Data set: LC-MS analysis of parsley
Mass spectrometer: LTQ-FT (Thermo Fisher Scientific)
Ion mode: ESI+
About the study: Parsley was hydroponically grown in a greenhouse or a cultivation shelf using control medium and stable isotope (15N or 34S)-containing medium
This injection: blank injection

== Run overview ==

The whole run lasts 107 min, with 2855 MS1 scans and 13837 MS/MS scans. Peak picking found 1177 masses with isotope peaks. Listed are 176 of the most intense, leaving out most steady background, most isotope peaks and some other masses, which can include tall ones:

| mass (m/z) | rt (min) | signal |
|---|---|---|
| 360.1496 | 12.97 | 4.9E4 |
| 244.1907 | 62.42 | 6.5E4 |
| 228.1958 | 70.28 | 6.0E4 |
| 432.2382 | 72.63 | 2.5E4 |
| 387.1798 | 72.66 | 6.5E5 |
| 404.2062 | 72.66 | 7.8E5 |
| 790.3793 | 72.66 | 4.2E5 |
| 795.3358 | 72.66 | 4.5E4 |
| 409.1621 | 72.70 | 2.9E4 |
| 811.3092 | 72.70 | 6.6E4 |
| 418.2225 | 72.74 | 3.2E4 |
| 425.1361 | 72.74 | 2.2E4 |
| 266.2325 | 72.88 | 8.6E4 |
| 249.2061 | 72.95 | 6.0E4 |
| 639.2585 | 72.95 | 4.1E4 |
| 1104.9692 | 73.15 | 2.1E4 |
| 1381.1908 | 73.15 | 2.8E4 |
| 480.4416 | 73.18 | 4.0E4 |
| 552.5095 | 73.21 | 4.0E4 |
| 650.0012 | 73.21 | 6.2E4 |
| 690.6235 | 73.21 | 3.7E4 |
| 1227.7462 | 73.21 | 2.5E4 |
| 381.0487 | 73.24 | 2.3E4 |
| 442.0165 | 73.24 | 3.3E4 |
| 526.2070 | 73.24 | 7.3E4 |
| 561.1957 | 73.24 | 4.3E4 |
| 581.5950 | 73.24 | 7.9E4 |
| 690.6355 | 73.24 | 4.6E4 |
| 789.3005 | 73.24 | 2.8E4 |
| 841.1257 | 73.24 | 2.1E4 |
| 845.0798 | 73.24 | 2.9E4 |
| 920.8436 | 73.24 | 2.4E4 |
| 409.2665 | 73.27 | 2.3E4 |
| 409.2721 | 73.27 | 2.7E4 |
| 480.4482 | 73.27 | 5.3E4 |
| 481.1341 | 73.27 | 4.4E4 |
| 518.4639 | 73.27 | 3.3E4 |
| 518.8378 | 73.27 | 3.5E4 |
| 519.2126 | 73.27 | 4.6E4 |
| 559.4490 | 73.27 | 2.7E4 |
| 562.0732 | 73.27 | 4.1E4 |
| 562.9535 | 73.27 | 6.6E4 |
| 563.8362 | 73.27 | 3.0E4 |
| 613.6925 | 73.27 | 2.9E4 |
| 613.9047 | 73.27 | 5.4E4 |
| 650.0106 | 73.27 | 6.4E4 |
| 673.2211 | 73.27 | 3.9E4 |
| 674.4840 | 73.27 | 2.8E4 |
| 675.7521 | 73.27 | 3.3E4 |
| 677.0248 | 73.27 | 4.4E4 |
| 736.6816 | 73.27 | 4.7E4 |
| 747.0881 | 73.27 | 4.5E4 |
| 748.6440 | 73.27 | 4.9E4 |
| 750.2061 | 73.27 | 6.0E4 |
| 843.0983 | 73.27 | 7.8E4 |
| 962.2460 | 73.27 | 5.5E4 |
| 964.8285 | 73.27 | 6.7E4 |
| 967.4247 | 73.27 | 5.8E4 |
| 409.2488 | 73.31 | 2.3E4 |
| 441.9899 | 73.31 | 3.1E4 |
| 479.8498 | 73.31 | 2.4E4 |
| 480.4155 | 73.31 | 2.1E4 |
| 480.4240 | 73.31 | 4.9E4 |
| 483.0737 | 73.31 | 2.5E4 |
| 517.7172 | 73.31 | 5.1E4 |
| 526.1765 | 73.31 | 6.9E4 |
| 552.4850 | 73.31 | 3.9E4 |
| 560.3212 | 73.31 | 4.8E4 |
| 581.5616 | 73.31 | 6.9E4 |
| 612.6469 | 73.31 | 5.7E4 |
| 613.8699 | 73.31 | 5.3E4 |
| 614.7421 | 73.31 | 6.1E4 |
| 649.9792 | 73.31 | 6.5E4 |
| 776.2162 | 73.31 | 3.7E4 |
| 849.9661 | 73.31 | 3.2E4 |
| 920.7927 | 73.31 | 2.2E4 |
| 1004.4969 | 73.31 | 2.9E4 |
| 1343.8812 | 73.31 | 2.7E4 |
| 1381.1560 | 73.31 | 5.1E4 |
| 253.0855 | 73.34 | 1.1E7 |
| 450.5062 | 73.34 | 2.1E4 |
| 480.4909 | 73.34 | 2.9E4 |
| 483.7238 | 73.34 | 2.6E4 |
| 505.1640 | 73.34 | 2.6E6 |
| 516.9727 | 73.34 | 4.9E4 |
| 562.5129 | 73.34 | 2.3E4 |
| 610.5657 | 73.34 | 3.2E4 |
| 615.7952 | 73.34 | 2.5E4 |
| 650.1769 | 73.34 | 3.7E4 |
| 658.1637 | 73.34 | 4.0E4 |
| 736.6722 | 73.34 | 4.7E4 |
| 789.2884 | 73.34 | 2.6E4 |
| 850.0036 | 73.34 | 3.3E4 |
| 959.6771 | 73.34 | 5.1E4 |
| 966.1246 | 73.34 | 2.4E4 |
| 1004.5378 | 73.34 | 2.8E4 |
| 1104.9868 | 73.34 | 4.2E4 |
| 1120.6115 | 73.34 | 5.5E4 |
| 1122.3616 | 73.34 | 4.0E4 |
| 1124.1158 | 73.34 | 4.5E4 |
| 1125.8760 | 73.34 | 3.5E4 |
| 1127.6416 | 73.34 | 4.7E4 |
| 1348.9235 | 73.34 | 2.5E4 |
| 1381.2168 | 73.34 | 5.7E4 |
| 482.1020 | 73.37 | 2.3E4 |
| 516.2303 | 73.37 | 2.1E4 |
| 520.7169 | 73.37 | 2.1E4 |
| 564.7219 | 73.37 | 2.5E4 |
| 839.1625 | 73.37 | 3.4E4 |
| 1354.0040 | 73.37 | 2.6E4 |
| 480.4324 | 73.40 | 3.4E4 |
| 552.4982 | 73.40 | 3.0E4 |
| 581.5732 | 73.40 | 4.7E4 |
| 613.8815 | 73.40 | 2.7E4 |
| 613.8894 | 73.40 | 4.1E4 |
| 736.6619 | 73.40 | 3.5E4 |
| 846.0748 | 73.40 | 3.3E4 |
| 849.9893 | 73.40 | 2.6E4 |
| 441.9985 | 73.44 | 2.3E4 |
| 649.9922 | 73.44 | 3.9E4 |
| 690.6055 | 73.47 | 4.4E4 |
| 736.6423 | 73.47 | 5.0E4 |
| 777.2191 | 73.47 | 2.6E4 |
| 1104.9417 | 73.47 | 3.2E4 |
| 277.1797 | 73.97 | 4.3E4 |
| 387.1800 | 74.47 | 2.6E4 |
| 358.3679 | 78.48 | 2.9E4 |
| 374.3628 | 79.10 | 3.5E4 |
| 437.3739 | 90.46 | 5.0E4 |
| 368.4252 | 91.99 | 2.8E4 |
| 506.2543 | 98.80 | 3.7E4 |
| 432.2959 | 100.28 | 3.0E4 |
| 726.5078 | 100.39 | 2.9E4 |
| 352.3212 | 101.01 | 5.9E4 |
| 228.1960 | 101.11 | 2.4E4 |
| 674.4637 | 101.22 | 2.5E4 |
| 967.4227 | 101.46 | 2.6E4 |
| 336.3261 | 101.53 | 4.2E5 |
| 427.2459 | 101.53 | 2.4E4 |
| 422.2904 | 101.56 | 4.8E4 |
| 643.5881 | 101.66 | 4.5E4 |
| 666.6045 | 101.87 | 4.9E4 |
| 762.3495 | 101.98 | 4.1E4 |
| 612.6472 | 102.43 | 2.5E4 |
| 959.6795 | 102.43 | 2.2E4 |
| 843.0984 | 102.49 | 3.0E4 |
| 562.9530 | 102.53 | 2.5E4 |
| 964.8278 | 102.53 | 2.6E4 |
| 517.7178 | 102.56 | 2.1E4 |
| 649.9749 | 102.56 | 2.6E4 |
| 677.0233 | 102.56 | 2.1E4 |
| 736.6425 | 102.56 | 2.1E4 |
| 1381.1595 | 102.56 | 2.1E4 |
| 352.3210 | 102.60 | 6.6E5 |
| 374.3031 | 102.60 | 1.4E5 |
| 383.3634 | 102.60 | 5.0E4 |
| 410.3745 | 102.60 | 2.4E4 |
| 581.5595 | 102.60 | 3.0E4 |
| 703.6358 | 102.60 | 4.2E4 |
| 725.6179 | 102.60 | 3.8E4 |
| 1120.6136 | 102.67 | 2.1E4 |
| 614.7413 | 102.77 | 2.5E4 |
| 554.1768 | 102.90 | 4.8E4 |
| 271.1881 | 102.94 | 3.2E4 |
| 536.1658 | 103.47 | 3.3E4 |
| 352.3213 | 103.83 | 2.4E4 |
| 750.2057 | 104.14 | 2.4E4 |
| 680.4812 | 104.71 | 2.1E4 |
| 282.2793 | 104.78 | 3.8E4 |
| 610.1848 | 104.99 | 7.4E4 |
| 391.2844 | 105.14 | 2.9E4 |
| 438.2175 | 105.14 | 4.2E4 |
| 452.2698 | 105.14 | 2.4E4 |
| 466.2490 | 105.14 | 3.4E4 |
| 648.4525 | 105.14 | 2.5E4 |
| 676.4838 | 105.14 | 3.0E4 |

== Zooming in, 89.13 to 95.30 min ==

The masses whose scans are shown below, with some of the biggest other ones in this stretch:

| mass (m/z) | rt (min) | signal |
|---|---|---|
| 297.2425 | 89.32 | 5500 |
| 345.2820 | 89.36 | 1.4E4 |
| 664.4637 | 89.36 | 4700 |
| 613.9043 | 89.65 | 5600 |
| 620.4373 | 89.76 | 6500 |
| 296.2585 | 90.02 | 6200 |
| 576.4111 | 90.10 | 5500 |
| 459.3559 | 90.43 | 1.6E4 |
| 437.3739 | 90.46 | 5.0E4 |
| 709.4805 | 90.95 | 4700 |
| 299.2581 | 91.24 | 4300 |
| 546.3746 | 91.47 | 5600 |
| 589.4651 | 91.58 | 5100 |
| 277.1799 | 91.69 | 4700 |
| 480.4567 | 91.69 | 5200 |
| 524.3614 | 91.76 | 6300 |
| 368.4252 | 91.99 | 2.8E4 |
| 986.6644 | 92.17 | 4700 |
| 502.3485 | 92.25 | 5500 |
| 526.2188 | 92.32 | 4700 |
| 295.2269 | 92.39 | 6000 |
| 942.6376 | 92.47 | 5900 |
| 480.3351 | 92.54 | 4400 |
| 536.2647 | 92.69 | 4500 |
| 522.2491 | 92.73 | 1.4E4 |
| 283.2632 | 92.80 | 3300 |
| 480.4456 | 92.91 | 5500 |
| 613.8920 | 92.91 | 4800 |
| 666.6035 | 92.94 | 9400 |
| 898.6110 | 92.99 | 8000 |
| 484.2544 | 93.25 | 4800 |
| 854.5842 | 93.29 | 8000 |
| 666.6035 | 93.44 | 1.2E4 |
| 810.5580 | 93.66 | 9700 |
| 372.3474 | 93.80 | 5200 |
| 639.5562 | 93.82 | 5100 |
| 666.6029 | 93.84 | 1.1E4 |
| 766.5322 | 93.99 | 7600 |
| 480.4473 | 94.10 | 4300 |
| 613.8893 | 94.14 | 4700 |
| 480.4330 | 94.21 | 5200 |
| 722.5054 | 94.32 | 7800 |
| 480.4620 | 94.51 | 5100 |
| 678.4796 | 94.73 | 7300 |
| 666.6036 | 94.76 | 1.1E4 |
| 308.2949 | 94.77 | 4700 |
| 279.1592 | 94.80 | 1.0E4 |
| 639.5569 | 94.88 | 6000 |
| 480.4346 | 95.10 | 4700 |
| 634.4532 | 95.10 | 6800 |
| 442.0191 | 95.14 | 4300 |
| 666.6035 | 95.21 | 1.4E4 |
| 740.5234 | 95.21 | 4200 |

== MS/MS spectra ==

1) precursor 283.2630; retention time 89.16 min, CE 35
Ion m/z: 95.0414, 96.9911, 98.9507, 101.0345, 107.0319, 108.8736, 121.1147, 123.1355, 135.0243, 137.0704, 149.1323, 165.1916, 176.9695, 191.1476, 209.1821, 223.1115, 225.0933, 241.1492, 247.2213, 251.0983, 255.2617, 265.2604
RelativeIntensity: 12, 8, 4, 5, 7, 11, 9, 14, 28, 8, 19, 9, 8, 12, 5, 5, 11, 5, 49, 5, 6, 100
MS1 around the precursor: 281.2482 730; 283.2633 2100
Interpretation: Best ion formula, uncertain: C18H35O2+. Much of the strong signal is not assigned to this ion.

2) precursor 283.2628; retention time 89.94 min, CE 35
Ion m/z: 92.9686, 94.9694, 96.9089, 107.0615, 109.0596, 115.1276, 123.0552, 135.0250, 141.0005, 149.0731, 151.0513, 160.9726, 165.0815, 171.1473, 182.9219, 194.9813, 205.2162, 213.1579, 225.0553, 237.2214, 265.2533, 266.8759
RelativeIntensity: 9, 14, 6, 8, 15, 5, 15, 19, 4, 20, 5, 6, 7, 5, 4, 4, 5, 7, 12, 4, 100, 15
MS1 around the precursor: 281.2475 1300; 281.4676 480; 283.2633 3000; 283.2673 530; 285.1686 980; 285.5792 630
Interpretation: C18H35O2+; most likely C18H34O2 as [M+H]+. No structure assigned. Much of the strong signal is not assigned to this ion.

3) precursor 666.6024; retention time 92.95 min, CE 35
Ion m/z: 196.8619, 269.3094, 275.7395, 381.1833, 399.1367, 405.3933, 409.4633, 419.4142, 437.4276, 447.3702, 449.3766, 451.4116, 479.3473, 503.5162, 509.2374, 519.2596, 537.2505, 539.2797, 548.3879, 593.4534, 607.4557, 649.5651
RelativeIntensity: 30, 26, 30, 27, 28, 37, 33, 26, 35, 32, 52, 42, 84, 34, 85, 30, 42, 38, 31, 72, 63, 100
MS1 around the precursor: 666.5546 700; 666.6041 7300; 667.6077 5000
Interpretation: Best ion formula, uncertain: C41H80NO5+. Much of the strong signal is not assigned to this ion.

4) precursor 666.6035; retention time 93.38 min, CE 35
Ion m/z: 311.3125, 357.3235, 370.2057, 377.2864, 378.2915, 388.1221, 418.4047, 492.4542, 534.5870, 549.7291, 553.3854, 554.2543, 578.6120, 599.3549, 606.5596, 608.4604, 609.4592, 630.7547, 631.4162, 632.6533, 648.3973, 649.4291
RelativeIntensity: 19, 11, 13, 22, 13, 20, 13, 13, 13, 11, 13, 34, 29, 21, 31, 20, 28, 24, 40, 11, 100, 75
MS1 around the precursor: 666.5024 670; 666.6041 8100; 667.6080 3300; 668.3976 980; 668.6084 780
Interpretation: Best ion formula, uncertain: C41H80NO5+. A better scan would help confirm this. Much of the strong signal is not assigned to this ion.

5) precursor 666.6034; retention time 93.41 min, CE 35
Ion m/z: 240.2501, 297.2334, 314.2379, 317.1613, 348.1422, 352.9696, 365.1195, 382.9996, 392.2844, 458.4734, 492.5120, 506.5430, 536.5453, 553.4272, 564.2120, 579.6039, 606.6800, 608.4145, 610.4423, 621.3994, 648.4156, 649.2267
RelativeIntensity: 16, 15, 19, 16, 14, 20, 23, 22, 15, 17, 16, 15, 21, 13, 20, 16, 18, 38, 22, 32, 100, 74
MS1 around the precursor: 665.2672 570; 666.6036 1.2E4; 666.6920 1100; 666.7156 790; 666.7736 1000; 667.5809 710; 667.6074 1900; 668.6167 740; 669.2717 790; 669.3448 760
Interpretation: Best ion formula, uncertain: C41H80NO5+. A better scan would help confirm this. Much of the strong signal is not assigned to this ion.

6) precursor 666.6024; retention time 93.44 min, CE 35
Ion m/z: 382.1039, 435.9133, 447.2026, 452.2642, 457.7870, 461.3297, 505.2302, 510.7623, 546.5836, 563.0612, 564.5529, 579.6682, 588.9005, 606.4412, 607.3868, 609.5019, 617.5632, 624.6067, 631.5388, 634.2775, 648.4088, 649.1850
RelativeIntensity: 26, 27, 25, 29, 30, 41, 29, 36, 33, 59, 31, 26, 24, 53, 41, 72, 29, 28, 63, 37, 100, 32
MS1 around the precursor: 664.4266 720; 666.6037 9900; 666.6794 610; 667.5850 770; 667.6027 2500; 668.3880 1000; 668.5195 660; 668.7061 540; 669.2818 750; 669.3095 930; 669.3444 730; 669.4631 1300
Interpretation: Best ion formula, uncertain: C41H80NO5+. A better scan would help confirm this. Much of the strong signal is not assigned to this ion.

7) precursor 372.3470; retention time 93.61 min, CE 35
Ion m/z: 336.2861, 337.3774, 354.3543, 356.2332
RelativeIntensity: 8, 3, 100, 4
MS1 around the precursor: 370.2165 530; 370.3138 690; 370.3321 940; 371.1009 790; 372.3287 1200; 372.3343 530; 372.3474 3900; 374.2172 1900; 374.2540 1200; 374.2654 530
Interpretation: Best ion formula, uncertain: C22H46NO3+. Much of the strong signal is not assigned to this ion.

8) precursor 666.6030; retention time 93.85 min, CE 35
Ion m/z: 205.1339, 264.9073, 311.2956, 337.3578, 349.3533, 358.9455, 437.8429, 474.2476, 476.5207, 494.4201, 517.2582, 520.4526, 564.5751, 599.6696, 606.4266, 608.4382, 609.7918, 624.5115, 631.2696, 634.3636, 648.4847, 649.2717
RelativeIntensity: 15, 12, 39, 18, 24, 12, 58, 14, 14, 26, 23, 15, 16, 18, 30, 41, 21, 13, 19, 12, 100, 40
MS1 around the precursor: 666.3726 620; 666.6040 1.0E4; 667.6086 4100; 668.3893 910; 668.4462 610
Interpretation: Best ion formula, uncertain: C41H80NO5+. Much of the strong signal is not assigned to this ion.

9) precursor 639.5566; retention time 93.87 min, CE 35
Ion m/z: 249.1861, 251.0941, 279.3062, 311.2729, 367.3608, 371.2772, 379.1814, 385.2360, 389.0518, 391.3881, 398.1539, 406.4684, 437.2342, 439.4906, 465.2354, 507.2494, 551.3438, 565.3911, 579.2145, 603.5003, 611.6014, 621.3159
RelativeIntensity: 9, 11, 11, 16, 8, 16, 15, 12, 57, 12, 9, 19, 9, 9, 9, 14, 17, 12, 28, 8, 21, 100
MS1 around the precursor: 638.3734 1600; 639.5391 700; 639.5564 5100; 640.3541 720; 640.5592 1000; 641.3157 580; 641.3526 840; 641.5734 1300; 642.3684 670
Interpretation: Best ion formula, uncertain: C39H75O6+. A better scan would help confirm this. Much of the strong signal is not assigned to this ion.

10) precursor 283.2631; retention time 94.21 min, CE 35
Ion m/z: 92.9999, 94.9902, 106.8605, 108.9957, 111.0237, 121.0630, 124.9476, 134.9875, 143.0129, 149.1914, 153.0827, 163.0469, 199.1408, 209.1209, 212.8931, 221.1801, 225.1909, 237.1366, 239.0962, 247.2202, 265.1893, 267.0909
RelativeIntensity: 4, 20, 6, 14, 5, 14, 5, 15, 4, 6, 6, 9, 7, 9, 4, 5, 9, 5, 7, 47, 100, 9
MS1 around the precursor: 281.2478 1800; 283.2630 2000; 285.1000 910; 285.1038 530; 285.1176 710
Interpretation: Best ion formula, uncertain: C18H35O2+. Much of the strong signal is not assigned to this ion.

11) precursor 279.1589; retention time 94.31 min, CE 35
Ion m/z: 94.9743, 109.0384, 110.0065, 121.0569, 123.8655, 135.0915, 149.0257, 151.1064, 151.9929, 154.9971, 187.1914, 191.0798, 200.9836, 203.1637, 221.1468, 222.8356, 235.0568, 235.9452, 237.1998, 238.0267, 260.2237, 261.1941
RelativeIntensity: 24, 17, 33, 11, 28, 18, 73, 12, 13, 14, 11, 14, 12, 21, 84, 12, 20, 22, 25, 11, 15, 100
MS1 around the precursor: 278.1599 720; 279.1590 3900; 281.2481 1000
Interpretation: Best ion formula, uncertain: C16H23O4+. Much of the strong signal is not assigned to this ion.

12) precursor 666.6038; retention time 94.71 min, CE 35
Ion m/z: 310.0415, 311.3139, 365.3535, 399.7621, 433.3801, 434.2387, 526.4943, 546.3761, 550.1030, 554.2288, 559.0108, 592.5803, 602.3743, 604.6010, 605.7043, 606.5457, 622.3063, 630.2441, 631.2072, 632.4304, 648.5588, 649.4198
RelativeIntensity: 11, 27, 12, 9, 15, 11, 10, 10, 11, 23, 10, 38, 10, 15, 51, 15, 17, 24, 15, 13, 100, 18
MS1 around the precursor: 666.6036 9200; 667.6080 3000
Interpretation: Best ion formula, uncertain: C41H80NO5+. A better scan would help confirm this. Much of the strong signal is not assigned to this ion.

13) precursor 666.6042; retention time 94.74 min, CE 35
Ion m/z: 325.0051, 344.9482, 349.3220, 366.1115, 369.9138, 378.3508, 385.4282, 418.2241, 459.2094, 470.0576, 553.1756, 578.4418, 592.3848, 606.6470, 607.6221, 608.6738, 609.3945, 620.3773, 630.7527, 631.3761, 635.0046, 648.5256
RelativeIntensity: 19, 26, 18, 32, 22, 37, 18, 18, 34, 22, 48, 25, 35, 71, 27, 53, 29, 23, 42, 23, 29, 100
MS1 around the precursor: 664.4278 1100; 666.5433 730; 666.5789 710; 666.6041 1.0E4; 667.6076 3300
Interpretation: Best ion formula, uncertain: C41H80NO5+. A better scan would help confirm this. Much of the strong signal is not assigned to this ion.

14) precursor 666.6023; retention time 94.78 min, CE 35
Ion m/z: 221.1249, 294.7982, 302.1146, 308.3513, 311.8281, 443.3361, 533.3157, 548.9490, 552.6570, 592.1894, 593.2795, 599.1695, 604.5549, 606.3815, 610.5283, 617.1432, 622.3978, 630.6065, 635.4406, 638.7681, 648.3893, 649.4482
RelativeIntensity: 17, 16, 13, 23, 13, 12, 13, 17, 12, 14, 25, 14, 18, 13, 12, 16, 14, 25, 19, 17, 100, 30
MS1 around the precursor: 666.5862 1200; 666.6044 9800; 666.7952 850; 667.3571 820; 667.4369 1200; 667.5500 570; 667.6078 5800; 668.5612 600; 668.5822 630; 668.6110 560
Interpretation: Best ion formula, uncertain: C41H80NO5+. A better scan would help confirm this. Much of the strong signal is not assigned to this ion.

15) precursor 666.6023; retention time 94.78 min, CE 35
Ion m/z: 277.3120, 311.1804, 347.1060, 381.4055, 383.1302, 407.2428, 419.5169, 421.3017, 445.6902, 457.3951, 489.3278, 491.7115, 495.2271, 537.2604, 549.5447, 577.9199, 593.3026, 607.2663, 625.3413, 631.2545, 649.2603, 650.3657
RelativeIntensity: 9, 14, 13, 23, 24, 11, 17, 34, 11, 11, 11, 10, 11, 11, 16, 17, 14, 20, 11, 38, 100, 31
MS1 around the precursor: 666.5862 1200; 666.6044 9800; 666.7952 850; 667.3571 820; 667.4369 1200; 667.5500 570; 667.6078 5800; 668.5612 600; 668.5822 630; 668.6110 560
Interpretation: Best ion formula, uncertain: C41H80NO5+. A better scan would help confirm this. Much of the strong signal is not assigned to this ion.

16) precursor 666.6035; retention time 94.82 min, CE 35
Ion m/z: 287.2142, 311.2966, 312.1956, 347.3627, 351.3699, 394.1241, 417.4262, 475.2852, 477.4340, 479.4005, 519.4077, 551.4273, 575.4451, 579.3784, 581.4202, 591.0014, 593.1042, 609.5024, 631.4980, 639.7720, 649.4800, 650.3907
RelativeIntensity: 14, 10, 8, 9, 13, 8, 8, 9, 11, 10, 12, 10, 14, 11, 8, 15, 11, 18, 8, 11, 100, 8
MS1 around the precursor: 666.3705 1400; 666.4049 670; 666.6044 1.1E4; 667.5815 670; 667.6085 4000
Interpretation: Best ion formula, uncertain: C41H80NO5+. A better scan would help confirm this. Much of the strong signal is not assigned to this ion.

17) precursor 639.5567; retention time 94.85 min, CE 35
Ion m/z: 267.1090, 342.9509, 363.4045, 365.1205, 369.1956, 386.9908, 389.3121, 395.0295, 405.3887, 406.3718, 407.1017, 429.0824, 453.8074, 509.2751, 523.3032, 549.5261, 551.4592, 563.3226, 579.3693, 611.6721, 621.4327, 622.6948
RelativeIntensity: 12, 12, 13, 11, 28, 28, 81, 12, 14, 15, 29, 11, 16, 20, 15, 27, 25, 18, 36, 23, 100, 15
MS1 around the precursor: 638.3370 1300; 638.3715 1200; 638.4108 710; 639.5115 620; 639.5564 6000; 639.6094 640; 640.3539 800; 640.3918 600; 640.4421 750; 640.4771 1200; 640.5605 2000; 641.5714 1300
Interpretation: Best ion formula, uncertain: C39H75O6+. A better scan would help confirm this. Much of the strong signal is not assigned to this ion.

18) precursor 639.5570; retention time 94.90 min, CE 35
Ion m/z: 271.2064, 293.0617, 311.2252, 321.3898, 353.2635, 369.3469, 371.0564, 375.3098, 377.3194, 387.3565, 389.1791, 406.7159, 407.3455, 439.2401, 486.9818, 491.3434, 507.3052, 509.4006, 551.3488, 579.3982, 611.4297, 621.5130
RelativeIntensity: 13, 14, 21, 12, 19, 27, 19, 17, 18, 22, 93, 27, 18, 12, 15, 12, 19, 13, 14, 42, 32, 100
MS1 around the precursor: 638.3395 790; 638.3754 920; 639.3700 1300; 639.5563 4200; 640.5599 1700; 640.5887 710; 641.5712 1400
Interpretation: Best ion formula, uncertain: C39H75O6+. A better scan would help confirm this. Much of the strong signal is not assigned to this ion.

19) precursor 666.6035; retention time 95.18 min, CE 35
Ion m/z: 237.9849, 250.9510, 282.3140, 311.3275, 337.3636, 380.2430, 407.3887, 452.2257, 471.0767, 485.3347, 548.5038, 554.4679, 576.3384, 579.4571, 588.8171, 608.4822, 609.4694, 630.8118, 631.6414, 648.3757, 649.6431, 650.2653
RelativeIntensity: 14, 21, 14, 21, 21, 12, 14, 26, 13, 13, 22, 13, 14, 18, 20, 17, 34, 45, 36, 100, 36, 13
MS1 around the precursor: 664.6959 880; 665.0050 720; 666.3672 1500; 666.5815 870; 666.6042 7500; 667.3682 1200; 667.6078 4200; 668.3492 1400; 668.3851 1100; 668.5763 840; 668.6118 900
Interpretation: Best ion formula, uncertain: C41H80NO5+. A better scan would help confirm this. Much of the strong signal is not assigned to this ion.

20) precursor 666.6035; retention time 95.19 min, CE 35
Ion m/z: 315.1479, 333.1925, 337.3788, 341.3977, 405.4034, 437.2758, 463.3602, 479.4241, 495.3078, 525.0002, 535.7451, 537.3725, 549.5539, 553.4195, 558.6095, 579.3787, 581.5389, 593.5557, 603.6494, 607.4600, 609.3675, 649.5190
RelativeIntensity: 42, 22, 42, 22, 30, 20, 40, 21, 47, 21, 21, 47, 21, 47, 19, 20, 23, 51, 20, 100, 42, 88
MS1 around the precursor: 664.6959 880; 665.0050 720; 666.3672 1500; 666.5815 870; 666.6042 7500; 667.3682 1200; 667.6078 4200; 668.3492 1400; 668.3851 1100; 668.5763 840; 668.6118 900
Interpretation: Best ion formula, uncertain: C41H80NO5+. A better scan would help confirm this. Much of the strong signal is not assigned to this ion.

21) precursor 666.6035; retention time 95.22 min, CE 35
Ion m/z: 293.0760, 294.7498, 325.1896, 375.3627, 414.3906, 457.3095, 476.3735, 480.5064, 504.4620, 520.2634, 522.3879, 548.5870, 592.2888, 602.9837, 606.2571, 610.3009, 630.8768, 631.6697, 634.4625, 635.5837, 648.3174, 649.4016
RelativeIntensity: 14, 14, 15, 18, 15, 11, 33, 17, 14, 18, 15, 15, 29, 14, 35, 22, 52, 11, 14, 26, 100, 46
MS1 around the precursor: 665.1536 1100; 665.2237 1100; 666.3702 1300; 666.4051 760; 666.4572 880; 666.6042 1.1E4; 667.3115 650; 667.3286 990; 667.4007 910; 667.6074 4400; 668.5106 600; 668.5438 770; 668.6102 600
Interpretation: Best ion formula, uncertain: C41H80NO5+. A better scan would help confirm this. Much of the strong signal is not assigned to this ion.

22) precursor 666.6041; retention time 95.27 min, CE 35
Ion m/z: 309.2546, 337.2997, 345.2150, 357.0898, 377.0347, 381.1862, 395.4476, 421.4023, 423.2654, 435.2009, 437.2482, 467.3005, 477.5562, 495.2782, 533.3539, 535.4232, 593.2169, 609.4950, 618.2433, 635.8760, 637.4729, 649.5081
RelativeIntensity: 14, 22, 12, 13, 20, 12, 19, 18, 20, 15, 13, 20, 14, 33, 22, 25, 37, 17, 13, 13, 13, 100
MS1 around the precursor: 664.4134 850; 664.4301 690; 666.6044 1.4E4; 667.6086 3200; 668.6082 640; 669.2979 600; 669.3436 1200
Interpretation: Best ion formula, uncertain: C41H80NO5+. A better scan would help confirm this. Much of the strong signal is not assigned to this ion.

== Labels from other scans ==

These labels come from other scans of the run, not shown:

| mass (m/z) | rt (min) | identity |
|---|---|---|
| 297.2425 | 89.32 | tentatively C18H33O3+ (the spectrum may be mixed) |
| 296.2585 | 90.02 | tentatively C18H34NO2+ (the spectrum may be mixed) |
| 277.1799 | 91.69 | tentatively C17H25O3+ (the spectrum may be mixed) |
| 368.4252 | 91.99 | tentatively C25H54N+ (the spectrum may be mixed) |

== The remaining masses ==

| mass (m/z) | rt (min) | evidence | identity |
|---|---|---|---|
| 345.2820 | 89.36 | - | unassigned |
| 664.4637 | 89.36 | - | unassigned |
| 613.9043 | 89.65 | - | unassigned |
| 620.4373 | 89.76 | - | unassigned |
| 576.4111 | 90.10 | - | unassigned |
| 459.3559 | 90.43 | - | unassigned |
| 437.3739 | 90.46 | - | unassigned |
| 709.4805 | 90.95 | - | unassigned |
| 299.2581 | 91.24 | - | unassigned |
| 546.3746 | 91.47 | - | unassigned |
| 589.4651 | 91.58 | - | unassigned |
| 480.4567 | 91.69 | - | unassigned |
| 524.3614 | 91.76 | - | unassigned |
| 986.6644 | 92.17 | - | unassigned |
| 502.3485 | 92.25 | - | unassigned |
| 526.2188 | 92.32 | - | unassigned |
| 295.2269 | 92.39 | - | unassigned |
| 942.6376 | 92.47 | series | probably an ethoxylated polymer, one of a series 44.026 Da apart in neutral mass |
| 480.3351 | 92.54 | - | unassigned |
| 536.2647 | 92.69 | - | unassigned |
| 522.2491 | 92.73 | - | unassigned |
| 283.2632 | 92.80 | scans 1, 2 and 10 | probably C18H34O2 [M+H]+ (the spectrum may be mixed) |
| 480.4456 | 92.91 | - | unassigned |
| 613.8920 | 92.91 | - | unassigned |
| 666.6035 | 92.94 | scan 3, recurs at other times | tentatively C41H80NO5+ (the spectrum may be mixed) (perhaps background, or a peak's tail) |
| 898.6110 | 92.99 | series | probably an ethoxylated polymer, one of a series 44.026 Da apart in neutral mass |
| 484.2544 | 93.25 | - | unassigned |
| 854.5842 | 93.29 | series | probably an ethoxylated polymer, one of a series 44.026 Da apart in neutral mass |
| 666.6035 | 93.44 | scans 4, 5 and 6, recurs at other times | tentatively C41H80NO5+ (the spectrum may be mixed) (perhaps background, or a peak's tail) |
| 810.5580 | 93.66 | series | probably an ethoxylated polymer, one of a series 44.026 Da apart in neutral mass |
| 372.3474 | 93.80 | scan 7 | tentatively C22H46NO3+ (the spectrum may be mixed) |
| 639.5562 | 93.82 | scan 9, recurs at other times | tentatively C39H75O6+ (the spectrum may be mixed) (perhaps background, or a peak's tail) |
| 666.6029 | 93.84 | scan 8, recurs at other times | tentatively C41H80NO5+ (the spectrum may be mixed) (perhaps background, or a peak's tail) |
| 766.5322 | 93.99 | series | probably an ethoxylated polymer, one of a series 44.026 Da apart in neutral mass |
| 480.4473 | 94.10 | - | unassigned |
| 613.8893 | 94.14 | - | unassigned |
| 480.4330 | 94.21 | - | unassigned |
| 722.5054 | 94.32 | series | probably an ethoxylated polymer, one of a series 44.026 Da apart in neutral mass |
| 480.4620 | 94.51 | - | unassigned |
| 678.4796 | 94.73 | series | probably an ethoxylated polymer, one of a series 44.026 Da apart in neutral mass |
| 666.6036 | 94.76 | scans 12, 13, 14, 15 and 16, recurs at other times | tentatively C41H80NO5+ (the spectrum may be mixed) (perhaps background, or a peak's tail) |
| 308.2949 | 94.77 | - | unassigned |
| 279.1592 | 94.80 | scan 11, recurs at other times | tentatively C16H23O4+ (the spectrum may be mixed) (perhaps background, or a peak's tail) |
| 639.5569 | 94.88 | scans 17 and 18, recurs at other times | tentatively C39H75O6+ (the spectrum may be mixed) (perhaps background, or a peak's tail) |
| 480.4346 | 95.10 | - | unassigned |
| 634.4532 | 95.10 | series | probably an ethoxylated polymer, one of a series 44.026 Da apart in neutral mass |
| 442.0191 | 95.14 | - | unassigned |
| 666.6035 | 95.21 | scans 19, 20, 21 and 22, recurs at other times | tentatively C41H80NO5+ (the spectrum may be mixed) (perhaps background, or a peak's tail) |
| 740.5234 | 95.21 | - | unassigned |